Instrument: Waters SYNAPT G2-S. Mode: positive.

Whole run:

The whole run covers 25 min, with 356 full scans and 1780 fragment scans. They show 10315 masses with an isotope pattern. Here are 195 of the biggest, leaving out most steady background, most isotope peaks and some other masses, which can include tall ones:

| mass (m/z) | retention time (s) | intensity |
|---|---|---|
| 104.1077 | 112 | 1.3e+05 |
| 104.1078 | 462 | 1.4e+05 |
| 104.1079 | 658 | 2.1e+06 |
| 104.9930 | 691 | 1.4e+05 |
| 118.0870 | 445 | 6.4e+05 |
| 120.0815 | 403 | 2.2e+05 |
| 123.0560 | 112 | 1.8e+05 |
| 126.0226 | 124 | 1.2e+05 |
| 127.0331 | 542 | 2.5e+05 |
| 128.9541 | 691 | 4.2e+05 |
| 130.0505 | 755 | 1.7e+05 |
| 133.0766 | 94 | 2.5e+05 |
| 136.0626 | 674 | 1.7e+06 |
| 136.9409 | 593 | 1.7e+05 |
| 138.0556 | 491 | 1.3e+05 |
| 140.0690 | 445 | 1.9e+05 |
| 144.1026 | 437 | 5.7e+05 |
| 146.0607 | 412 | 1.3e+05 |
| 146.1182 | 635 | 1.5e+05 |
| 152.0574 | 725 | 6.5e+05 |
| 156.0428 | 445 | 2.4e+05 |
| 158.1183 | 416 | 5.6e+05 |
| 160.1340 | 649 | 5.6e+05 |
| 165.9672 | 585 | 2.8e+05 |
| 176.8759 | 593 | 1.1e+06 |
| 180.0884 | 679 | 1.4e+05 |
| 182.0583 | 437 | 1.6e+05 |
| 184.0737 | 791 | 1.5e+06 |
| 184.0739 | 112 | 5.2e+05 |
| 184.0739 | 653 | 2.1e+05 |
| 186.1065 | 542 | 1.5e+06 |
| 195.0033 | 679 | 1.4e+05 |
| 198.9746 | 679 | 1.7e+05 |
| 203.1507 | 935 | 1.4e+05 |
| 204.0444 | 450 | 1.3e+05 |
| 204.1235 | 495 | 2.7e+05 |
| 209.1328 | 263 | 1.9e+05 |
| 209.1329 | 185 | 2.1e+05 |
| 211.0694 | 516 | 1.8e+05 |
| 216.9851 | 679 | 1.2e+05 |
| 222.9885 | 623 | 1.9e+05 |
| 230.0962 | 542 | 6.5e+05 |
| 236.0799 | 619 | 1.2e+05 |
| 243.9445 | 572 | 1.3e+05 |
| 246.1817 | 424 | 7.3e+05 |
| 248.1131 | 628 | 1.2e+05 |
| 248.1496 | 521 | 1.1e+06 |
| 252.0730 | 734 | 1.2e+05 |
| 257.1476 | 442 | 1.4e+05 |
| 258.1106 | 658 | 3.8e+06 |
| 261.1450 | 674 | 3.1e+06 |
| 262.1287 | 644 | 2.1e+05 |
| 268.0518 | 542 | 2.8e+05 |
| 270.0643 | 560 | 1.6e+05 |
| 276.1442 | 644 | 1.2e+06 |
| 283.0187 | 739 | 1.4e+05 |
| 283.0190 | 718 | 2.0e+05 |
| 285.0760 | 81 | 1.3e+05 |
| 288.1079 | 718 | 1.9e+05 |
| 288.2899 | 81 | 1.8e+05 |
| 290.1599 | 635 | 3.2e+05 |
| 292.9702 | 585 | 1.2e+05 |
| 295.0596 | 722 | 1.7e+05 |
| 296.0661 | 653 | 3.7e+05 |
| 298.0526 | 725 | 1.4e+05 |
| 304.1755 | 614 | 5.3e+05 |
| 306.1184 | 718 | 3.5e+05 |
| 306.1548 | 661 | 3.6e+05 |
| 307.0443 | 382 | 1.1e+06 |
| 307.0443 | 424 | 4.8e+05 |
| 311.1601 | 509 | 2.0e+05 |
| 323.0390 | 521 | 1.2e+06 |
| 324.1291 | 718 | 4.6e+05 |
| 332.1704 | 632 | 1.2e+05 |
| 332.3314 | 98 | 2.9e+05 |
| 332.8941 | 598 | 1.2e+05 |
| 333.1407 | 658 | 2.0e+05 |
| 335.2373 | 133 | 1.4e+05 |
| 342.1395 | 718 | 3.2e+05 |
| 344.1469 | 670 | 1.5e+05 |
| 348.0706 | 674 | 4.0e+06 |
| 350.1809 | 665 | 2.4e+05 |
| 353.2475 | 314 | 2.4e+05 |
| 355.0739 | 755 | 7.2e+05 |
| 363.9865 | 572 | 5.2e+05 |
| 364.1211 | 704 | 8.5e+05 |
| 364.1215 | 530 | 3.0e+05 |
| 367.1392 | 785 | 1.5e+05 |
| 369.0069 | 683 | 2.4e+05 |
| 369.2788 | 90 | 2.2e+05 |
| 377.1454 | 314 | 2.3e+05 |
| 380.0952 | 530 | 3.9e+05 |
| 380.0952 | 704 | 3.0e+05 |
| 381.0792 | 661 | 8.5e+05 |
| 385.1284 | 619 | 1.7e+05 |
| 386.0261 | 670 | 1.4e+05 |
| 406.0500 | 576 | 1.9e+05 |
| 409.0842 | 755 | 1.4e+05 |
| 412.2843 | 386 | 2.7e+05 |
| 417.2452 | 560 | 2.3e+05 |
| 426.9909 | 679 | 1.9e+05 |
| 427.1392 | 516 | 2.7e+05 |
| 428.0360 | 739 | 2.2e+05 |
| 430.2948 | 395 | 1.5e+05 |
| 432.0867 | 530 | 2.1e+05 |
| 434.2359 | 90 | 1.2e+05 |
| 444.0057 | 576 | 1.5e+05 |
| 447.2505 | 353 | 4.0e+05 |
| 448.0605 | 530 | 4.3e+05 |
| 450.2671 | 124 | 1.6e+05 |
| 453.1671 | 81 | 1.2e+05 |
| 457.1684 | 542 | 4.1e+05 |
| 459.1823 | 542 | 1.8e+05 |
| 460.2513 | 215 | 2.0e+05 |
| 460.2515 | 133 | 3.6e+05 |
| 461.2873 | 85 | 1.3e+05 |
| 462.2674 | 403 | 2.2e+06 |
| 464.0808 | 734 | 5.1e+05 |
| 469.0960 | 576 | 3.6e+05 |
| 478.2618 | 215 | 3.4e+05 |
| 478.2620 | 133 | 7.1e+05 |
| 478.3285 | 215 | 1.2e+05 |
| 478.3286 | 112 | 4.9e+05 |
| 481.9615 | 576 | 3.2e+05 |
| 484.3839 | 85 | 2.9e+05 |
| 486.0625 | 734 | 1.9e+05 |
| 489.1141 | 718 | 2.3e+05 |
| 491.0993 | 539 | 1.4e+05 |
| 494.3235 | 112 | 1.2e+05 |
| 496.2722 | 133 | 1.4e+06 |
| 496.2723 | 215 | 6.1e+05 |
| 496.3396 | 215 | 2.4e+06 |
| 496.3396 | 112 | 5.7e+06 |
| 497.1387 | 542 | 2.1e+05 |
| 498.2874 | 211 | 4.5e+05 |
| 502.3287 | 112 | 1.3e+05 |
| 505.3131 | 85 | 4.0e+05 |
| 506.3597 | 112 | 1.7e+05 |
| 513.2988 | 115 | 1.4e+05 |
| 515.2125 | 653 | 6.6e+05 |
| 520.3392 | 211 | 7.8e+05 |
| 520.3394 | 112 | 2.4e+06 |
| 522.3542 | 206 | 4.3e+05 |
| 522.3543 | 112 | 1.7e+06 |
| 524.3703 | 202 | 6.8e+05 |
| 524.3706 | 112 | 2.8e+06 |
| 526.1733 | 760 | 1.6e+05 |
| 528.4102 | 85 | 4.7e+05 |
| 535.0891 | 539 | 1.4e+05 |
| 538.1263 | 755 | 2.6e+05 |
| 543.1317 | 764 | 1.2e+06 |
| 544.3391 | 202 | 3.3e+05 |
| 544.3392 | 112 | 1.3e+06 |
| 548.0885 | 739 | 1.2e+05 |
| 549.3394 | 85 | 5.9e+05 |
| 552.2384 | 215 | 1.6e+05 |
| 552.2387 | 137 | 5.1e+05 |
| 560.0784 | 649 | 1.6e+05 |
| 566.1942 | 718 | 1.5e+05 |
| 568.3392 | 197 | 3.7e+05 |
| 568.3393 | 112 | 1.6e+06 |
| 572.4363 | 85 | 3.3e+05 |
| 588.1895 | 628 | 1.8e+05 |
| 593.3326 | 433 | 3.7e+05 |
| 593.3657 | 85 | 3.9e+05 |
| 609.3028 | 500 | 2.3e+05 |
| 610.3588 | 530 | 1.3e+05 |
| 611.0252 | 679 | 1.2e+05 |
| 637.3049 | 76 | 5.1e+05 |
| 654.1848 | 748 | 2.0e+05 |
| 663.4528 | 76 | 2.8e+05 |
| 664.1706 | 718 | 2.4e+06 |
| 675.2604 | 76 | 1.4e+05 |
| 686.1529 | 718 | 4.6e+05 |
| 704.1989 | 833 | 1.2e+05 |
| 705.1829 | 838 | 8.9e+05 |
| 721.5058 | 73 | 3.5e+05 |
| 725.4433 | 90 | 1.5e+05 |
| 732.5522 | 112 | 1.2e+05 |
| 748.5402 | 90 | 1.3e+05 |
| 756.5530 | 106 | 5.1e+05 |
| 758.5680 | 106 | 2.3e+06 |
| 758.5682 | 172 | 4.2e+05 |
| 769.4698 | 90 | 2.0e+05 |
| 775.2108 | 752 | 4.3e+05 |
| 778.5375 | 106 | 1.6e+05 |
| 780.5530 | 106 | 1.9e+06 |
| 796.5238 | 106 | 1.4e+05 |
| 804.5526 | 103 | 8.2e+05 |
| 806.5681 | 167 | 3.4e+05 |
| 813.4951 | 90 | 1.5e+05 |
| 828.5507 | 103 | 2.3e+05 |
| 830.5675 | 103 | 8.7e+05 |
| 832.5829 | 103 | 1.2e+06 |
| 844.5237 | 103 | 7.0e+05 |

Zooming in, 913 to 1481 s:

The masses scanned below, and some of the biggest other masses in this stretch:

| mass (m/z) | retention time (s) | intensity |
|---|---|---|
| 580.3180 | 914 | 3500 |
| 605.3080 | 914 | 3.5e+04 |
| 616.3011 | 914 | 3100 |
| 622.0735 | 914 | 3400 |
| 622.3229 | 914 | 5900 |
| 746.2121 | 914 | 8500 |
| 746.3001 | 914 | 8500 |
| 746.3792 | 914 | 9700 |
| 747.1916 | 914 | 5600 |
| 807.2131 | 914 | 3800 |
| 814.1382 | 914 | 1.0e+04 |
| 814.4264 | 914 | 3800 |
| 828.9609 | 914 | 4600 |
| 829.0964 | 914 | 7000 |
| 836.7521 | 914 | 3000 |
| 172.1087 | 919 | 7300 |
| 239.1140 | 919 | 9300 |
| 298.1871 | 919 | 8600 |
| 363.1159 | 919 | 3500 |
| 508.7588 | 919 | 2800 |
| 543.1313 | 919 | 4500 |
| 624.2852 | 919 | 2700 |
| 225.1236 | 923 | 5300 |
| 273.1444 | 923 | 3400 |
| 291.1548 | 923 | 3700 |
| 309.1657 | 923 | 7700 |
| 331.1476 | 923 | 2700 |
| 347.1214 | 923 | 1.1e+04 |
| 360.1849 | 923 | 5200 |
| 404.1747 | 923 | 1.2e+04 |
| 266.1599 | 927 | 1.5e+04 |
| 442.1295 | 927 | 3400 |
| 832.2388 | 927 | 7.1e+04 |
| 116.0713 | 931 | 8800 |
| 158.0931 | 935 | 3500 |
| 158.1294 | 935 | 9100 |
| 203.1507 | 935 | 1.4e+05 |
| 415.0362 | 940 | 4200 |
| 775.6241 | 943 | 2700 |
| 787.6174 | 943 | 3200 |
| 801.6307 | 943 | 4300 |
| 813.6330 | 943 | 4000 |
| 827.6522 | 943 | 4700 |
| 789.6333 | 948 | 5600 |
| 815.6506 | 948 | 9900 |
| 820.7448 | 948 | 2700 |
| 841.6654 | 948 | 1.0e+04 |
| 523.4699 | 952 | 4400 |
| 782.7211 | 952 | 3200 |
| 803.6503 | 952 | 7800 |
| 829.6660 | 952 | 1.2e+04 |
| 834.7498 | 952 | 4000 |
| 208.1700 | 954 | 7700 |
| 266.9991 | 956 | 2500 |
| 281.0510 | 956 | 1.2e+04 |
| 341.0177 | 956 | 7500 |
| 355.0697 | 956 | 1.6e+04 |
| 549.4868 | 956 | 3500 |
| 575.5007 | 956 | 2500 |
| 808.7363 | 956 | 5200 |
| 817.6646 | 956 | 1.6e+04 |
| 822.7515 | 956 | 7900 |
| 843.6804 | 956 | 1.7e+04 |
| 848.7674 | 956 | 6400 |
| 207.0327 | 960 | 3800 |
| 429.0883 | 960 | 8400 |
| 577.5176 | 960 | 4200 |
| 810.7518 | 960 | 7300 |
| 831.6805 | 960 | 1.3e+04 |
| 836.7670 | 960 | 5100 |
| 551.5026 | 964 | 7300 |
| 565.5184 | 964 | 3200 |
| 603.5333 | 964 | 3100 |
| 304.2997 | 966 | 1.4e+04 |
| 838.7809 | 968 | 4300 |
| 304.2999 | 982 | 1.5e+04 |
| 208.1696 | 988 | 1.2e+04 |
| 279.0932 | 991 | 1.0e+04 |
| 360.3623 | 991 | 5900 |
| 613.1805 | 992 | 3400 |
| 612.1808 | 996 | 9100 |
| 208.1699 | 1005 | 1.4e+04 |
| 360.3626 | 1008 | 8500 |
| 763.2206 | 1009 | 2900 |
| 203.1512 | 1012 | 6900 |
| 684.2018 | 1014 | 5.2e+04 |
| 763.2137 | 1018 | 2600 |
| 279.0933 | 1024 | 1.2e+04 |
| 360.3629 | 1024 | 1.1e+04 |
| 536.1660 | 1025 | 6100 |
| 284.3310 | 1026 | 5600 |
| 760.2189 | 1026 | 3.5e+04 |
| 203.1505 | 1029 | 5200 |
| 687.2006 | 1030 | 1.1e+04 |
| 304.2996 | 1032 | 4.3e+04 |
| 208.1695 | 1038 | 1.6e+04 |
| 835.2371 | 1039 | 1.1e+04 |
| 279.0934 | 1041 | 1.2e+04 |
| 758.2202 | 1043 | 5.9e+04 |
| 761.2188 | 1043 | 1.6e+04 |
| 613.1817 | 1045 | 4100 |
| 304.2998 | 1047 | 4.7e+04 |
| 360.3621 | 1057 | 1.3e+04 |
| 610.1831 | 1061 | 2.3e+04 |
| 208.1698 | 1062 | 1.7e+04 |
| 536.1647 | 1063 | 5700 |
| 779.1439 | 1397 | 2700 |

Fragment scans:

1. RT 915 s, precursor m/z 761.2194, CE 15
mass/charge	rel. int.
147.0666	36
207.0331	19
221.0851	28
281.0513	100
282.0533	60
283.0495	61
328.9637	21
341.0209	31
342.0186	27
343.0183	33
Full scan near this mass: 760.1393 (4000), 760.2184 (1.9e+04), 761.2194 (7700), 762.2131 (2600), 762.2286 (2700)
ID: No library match. No formula scored well. The spectrum may be mixed.

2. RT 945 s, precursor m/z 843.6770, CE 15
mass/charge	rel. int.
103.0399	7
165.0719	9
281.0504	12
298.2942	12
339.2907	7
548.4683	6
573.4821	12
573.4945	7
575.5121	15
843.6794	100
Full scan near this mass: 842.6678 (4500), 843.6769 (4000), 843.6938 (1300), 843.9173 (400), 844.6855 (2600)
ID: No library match. No formula scored well. Small ions: 103.0399 C4H7O3+. The spectrum may be mixed.

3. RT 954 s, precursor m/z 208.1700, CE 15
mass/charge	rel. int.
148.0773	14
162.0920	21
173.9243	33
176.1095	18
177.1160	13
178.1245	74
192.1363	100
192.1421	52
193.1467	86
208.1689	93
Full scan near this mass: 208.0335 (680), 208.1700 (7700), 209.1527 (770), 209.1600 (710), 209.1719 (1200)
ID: The ion is C13H22NO+. A better scan would help confirm this. Some main peaks are unassigned, so the spectrum may be mixed.

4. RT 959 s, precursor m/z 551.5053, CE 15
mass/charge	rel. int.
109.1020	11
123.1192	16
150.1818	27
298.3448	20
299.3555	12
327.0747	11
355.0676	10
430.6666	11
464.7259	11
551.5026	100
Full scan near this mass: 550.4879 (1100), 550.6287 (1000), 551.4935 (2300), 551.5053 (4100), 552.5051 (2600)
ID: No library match. No formula scored well. Small ions: 109.1020 C8H13+. The spectrum may be mixed.

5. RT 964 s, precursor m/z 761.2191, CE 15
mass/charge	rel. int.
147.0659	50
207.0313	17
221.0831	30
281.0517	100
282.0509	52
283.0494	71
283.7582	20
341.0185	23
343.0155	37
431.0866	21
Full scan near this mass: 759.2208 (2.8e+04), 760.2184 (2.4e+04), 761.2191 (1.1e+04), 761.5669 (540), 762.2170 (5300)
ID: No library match. No formula scored well. Small ions: 147.0659 C6H11O4+.

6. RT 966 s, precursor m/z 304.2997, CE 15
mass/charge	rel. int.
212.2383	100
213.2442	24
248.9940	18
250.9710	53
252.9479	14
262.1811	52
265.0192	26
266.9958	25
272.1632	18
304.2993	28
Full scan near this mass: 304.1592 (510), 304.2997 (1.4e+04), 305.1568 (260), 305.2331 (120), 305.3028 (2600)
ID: Likely Benzododecinium, CCCCCCCCCCCC[N+](C)(C)Cc1ccccc1 or a close isomer (C21H38N, [M]+). Some main peaks are unassigned, so the spectrum may be mixed.

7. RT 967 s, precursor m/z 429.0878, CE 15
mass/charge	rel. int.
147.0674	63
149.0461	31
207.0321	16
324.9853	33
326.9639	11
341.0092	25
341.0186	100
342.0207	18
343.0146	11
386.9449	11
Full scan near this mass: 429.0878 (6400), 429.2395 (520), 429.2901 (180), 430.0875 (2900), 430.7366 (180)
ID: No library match. No formula scored well. Small ions: 149.0461 C6H5N4O+, 147.0674 C7H7N4+.

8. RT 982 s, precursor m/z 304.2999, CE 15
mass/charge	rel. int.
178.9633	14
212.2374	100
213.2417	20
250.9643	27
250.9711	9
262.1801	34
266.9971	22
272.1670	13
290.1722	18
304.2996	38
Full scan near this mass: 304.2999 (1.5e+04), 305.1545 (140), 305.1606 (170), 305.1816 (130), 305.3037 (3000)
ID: Tentatively Benzododecinium, CCCCCCCCCCCC[N+](C)(C)Cc1ccccc1 or a related isomer (C21H38N, [M]+). Some main peaks are unassigned, so the spectrum may be mixed.

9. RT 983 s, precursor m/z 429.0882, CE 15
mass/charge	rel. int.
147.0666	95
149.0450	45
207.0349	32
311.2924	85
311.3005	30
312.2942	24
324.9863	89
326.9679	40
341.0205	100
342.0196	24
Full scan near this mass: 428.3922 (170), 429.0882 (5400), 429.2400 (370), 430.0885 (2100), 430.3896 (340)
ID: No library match. No formula scored well. Small ions: 149.0450 C5H9O5+.

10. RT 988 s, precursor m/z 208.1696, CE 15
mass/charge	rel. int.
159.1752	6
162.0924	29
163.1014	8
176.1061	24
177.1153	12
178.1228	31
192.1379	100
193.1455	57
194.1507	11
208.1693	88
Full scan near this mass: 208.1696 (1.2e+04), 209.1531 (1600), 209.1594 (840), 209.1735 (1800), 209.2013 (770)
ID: The ion is C13H22NO+. Another ion of the same compound would help confirm this.

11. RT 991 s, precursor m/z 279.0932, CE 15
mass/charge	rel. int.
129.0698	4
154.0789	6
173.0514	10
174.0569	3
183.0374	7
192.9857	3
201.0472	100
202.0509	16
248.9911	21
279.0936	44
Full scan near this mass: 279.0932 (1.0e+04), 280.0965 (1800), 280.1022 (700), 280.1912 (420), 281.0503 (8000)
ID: [M+H]+ of C18H15OP, probably Triphenylphosphine oxide, O=P(c1ccccc1)(c1ccccc1)c1ccccc1. Confidence 0.78. Class: Benzene and substituted derivatives. A better scan would help confirm this.
Ranked candidates for C18H15OP [M+H]+:
  Triphenylphosphine oxide, O=P(c1ccccc1)(c1ccccc1)c1ccccc1 (0.78)
  other (0.22)
Peak assignments:
  201.0472 C12H10OP+ (*P(=O)(c1ccccc1)c1ccccc1)
  279.0936 C18H16OP+ precursor

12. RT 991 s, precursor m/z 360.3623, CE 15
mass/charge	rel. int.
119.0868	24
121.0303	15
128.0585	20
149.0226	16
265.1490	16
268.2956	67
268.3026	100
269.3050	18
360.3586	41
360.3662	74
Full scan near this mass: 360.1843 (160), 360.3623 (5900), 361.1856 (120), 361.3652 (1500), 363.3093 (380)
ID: Tentative composition C25H46N+.

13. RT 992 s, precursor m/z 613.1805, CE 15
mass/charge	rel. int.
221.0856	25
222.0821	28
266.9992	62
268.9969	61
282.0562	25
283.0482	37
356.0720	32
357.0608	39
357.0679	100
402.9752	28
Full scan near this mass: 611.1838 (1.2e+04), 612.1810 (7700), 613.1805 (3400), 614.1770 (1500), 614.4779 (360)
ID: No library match. Formula candidates: C25H33N4O12S+, score 0.08.

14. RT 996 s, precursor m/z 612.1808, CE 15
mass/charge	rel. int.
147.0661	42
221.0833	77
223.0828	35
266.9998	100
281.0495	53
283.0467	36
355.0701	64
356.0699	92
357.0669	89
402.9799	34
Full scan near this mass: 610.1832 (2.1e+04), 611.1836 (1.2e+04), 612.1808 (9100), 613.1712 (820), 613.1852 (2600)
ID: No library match. No formula scored well. Small ions: 147.0661 C6H11O4+.

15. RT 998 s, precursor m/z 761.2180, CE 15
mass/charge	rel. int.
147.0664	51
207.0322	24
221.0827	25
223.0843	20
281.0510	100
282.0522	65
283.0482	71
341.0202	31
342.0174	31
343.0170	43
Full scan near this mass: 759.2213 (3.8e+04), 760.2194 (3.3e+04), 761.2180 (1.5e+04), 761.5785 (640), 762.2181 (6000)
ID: Reads as siloxane background ion. A better scan would help confirm this. Confidence 0.93.

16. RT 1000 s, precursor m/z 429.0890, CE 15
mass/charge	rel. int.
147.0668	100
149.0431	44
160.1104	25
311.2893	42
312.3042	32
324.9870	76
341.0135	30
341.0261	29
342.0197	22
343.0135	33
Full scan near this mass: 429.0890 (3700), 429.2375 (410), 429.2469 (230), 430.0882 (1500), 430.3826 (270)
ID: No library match. No formula scored well. Small ions: 147.0668 C7H7N4+.

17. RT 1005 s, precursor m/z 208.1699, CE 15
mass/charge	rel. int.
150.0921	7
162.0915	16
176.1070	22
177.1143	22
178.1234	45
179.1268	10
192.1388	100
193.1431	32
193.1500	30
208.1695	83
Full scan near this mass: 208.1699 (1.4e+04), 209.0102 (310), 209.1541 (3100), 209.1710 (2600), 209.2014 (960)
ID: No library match. No formula scored well. Small ions: 150.0921 C9H12NO+.

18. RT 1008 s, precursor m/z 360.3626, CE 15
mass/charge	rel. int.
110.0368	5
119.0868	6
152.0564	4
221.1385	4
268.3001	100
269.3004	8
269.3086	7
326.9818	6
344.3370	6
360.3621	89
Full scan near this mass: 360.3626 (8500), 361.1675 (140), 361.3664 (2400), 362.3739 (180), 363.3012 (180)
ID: Tentatively Cetalkonium, CCCCCCCCCCCCCCCC[N+](C)(C)Cc1ccccc1 or a related isomer (C25H46N, [M]+). Confidence 0.56. Class: Benzene and substituted derivatives.
Peak assignments:
  119.0868 C9H11+
  268.3001 C18H38N+ (C7H8 lost)
  360.3621 C25H46N+ precursor

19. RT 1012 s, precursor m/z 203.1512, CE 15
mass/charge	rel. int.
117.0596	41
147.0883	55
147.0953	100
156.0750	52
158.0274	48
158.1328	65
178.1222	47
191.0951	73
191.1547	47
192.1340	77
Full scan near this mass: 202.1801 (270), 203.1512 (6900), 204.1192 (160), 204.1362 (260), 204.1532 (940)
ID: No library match. No formula scored well. Losses from the precursor: C4H8 to 147.0883.

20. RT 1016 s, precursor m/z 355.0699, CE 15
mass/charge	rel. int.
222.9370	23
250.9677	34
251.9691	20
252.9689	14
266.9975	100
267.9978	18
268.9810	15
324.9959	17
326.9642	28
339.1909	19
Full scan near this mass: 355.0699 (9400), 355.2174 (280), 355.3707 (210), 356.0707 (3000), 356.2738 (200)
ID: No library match. No formula scored well.

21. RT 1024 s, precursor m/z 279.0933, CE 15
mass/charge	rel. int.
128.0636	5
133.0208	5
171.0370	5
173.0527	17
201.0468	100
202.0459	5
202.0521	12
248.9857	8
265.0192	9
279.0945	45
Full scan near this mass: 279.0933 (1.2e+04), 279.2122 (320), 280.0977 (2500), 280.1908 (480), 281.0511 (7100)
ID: C18H16OP+; most likely C18H15OP as [M+H]+. No structure assigned. Confidence 0.93. Class: Benzene and substituted derivatives. A better scan would help confirm this.
Ranked candidates for C18H15OP [M+H]+:
  Triphenylphosphine oxide, O=P(c1ccccc1)(c1ccccc1)c1ccccc1 (0.10)
  other (0.90)
Peak assignments:
  201.0468 C12H10OP+ (C6H6 lost)
  279.0945 C18H16OP+ precursor

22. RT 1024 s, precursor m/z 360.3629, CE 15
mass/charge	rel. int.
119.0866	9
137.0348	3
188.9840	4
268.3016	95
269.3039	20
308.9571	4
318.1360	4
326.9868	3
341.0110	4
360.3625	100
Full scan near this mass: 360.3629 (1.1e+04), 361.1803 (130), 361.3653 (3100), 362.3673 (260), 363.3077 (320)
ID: Tentatively Cetalkonium, CCCCCCCCCCCCCCCC[N+](C)(C)Cc1ccccc1 or a related isomer (C25H46N, [M]+). Confidence 0.56. Class: Benzene and substituted derivatives.
Peak assignments:
  119.0866 C9H11+
  268.3016 C18H38N+ (C7H8 lost)
  360.3625 C25H46N+ precursor

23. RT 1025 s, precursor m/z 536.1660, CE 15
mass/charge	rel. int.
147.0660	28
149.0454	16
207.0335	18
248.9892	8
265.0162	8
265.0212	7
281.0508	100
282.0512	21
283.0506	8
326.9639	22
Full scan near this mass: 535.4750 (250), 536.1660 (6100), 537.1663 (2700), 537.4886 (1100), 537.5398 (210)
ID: Reads as siloxane background ion. Confidence 0.95.

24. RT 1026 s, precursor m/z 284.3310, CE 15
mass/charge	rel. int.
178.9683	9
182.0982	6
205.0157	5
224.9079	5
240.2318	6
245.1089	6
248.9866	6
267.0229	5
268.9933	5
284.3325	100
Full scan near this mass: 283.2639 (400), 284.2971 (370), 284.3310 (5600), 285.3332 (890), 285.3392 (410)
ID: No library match. No formula scored well.

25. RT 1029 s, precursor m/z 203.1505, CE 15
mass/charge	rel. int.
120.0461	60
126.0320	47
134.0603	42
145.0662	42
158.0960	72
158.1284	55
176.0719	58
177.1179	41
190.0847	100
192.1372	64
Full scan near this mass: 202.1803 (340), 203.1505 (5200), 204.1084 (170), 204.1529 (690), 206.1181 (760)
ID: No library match. No formula scored well.

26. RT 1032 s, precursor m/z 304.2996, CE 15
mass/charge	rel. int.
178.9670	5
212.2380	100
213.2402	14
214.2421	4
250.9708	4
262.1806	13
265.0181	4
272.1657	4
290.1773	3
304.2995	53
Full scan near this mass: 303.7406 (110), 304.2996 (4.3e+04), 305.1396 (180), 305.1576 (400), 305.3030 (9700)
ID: Tentatively Benzododecinium, CCCCCCCCCCCC[N+](C)(C)Cc1ccccc1 or a related isomer (C21H38N, [M]+). A better scan would help confirm this. Confidence 0.52.
Peak assignments:
  212.2380 C14H30N+ (C7H8 lost)
  304.2995 C21H38N+ precursor

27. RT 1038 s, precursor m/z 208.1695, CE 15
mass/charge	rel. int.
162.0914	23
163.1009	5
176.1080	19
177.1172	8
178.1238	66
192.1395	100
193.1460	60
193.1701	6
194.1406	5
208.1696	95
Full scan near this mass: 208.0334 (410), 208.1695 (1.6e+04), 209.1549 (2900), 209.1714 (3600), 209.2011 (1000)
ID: Tentative composition C13H22NO+. Confidence 0.57.
Ranked candidates for C13H21NO [M+H]+:
  CC(C)(C)c1ccc(O)c(C(C)(C)C)n1 (in silico) (0.13)
  other (0.87)
Peak assignments:
  178.1238 C11H16NO+ (C2H6 lost)
  192.1395 C12H18NO+ (CH4 lost)
  193.1460 C12H19NO+•
  208.1696 C13H22NO+ precursor

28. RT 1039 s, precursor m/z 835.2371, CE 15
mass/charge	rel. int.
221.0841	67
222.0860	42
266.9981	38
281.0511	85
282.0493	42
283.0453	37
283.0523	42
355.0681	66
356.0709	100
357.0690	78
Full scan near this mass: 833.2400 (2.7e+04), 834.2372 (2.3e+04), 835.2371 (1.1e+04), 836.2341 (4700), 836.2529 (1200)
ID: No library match. No formula scored well.

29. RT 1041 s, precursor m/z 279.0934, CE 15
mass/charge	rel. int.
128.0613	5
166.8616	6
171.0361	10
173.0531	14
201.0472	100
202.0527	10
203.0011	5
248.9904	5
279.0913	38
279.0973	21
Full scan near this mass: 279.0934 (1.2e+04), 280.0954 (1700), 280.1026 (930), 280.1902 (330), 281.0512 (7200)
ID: Tentatively Triphenylphosphine oxide, O=P(c1ccccc1)(c1ccccc1)c1ccccc1 (C18H15OP, [M+H]+). Confidence 0.54. Class: Benzene and substituted derivatives. A better scan would help confirm this.
Ranked candidates for C18H15OP [M+H]+:
  Triphenylphosphine oxide, O=P(c1ccccc1)(c1ccccc1)c1ccccc1 (0.54)
  other (0.46)
Peak assignments:
  201.0472 C12H10OP+ (C6H6 lost)
  279.0913 C18H16OP+ precursor
  279.0973 C18H16OP+ precursor

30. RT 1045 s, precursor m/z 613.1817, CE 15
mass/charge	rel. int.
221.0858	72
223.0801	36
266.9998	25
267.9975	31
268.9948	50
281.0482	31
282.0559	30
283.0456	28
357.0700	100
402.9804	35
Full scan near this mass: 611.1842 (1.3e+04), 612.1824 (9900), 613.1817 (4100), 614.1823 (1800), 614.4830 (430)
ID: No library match. No formula scored well.

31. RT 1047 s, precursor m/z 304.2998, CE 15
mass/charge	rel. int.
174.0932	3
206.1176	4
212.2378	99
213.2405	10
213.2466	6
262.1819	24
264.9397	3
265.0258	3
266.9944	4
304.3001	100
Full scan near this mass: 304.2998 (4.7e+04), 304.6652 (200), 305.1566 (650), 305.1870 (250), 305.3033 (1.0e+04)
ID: Tentatively Benzododecinium, CCCCCCCCCCCC[N+](C)(C)Cc1ccccc1 or a related isomer (C21H38N, [M]+). Confidence 0.56. Class: Benzene and substituted derivatives.
Peak assignments:
  212.2378 C14H30N+ (C7H8 lost)
  304.3001 C21H38N+ precursor

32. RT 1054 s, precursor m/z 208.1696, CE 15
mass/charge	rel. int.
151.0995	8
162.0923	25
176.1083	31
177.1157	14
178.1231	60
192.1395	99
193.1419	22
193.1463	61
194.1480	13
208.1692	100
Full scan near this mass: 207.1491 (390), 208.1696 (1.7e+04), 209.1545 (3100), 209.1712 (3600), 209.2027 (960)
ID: Tentative composition C13H22NO+. Confidence 0.57.
Ranked candidates for C13H21NO [M+H]+:
  CC(C)(C)c1ccc(O)c(C(C)(C)C)n1 (in silico) (0.13)
  other (0.87)
Peak assignments:
  178.1231 C11H16NO+ (C2H6 lost)
  192.1395 C12H18NO+ (CH4 lost)
  193.1463 C12H19NO+•
  208.1692 C13H22NO+ precursor

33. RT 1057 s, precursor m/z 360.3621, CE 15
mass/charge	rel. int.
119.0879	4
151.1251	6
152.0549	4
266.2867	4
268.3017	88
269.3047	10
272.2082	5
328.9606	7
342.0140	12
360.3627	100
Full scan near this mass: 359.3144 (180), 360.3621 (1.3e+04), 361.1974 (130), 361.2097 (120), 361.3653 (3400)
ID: Tentatively Cetalkonium, CCCCCCCCCCCCCCCC[N+](C)(C)Cc1ccccc1 or a related isomer (C25H46N, [M]+). Confidence 0.56. Class: Benzene and substituted derivatives.
Peak assignments:
  268.3017 C18H38N+ (C7H8 lost)
  360.3627 C25H46N+ precursor

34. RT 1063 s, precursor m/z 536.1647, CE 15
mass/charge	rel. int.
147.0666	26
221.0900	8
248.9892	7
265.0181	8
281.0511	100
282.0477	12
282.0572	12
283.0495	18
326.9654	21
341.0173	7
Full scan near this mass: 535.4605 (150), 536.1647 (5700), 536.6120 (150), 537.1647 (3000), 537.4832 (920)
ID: Reads as siloxane background ion. Confidence 0.95.

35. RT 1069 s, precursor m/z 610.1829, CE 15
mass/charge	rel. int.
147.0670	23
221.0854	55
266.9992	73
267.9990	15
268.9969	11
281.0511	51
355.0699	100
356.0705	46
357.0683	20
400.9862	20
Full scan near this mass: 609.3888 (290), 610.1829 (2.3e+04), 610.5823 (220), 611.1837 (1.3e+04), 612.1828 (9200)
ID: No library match. No formula scored well. Small ions: 147.0670 C7H7N4+.

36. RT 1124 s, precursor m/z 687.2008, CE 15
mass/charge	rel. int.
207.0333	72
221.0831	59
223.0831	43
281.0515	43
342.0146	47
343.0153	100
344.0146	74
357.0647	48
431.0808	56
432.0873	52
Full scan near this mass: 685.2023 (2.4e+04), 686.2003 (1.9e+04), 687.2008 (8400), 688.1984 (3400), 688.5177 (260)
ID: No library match. No formula scored well.

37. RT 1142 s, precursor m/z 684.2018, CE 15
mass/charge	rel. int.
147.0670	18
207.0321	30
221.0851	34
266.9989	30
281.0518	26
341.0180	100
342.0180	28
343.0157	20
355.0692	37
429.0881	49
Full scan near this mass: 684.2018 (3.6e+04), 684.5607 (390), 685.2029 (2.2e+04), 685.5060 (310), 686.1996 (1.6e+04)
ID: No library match. No formula scored well. Small ions: 147.0670 C7H7N4+.

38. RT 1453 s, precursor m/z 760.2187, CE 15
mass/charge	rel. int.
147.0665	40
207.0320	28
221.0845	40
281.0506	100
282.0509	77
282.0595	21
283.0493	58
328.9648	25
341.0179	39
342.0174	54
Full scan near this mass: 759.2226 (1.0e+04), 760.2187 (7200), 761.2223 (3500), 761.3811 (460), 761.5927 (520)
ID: Reads as siloxane background ion. Confidence 0.95.

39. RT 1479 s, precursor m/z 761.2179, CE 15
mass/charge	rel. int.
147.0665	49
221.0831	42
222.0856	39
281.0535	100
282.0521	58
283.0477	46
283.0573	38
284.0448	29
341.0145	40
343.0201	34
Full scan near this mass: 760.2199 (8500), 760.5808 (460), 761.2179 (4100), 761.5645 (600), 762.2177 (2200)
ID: Reads as siloxane background ion. A better scan would help confirm this. Confidence 0.93. The spectrum may be mixed.

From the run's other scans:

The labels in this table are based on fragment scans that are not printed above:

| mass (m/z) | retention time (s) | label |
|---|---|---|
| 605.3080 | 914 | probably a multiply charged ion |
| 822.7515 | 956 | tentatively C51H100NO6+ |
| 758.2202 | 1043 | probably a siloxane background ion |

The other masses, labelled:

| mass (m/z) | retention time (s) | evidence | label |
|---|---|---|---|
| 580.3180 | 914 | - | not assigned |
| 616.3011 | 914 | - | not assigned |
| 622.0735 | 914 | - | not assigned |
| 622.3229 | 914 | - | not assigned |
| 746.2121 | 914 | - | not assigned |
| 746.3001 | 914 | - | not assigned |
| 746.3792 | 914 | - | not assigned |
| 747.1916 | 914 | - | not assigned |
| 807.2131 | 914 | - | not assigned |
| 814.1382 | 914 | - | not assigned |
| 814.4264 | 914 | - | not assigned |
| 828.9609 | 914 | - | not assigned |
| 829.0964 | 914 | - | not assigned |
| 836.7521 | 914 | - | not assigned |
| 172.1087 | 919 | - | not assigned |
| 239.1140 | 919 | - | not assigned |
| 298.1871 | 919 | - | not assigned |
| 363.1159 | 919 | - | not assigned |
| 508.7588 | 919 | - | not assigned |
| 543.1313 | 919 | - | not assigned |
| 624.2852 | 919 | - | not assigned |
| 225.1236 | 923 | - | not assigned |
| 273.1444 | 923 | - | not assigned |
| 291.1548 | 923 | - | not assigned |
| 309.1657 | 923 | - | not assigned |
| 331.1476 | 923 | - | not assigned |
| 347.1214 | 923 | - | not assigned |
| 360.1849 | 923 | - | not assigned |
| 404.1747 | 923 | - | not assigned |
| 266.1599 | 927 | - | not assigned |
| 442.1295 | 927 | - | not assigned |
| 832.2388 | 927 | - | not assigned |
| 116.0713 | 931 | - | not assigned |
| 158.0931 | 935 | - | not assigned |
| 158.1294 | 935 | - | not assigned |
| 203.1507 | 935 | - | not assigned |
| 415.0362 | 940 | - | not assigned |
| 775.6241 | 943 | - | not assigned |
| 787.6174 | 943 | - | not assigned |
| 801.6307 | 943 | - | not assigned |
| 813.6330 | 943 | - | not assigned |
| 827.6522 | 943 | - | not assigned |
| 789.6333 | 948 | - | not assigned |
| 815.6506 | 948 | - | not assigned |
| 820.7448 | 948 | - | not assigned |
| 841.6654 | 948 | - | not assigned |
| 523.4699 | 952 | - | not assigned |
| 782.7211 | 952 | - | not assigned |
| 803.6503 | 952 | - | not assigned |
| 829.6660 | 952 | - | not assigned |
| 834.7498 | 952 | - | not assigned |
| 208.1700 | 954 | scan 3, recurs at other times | probably C13H22NO+ (the spectrum may be mixed) (perhaps background, or a peak's tail) |
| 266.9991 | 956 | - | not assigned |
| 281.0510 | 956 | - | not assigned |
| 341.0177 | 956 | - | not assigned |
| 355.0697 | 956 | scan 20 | not assigned |
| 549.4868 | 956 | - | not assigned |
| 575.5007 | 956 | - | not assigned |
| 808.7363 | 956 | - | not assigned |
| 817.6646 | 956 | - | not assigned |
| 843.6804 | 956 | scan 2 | not assigned |
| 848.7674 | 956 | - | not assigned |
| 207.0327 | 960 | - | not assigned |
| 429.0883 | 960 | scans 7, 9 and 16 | not assigned |
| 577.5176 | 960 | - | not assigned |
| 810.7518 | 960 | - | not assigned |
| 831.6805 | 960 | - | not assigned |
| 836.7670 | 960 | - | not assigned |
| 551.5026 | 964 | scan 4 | not assigned |
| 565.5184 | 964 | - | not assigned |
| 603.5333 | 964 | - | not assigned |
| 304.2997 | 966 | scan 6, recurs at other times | likely Benzododecinium or an isomer, C21H38N [M]+ (the spectrum may be mixed), usually a lab contaminant (perhaps background, or a peak's tail) |
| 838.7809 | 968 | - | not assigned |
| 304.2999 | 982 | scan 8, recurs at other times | tentatively Benzododecinium or an isomer, C21H38N [M]+ (the spectrum may be mixed), usually a lab contaminant (perhaps background, or a peak's tail) |
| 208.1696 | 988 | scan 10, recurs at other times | probably C13H22NO+ (perhaps background, or a peak's tail) |
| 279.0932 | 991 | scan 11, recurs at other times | likely Triphenylphosphine oxide, C18H15OP [M+H]+, usually a lab contaminant (perhaps background, or a peak's tail) |
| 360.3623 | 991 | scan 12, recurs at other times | tentatively C25H46N+ (perhaps background, or a peak's tail) |
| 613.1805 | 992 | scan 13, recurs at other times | not assigned (perhaps background, or a peak's tail) |
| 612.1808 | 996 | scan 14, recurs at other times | not assigned (perhaps background, or a peak's tail) |
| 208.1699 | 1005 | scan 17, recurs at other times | not assigned (perhaps background, or a peak's tail) |
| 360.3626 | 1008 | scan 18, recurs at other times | tentatively Cetalkonium or an isomer, C25H46N [M]+, usually a lab contaminant (perhaps background, or a peak's tail) |
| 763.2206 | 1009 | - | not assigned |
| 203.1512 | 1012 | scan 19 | not assigned |
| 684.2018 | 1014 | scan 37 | not assigned |
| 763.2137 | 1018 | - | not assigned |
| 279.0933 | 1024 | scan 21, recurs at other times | probably C18H15OP [M+H]+ (perhaps background, or a peak's tail) |
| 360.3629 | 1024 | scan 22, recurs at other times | tentatively Cetalkonium or an isomer, C25H46N [M]+, usually a lab contaminant (perhaps background, or a peak's tail) |
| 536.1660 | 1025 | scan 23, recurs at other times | probably a siloxane background ion (perhaps background, or a peak's tail) |
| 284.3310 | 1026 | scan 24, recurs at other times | not assigned (perhaps background, or a peak's tail) |
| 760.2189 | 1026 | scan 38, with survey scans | probably an isotope peak of 758.2202 |
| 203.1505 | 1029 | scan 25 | not assigned |
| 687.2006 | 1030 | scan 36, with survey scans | probably an isotope peak of 684.2018 |
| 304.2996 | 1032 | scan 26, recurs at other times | tentatively Benzododecinium or an isomer, C21H38N [M]+, usually a lab contaminant (perhaps background, or a peak's tail) |
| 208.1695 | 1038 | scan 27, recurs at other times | tentatively C13H22NO+ (perhaps background, or a peak's tail) |
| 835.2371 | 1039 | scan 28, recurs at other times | not assigned (perhaps background, or a peak's tail) |
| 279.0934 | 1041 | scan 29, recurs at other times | tentatively Triphenylphosphine oxide, C18H15OP [M+H]+, usually a lab contaminant (perhaps background, or a peak's tail) |
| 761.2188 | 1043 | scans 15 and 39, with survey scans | probably an isotope peak of 758.2202 |
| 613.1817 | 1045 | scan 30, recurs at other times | not assigned (perhaps background, or a peak's tail) |
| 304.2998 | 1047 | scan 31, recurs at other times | tentatively Benzododecinium or an isomer, C21H38N [M]+, usually a lab contaminant (perhaps background, or a peak's tail) |
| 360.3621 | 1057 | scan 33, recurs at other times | tentatively Cetalkonium or an isomer, C25H46N [M]+, usually a lab contaminant (perhaps background, or a peak's tail) |
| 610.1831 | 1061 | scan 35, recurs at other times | not assigned (perhaps background, or a peak's tail) |
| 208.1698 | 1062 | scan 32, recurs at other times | tentatively C13H22NO+ (perhaps background, or a peak's tail) |
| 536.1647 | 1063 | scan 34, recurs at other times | probably a siloxane background ion (perhaps background, or a peak's tail) |
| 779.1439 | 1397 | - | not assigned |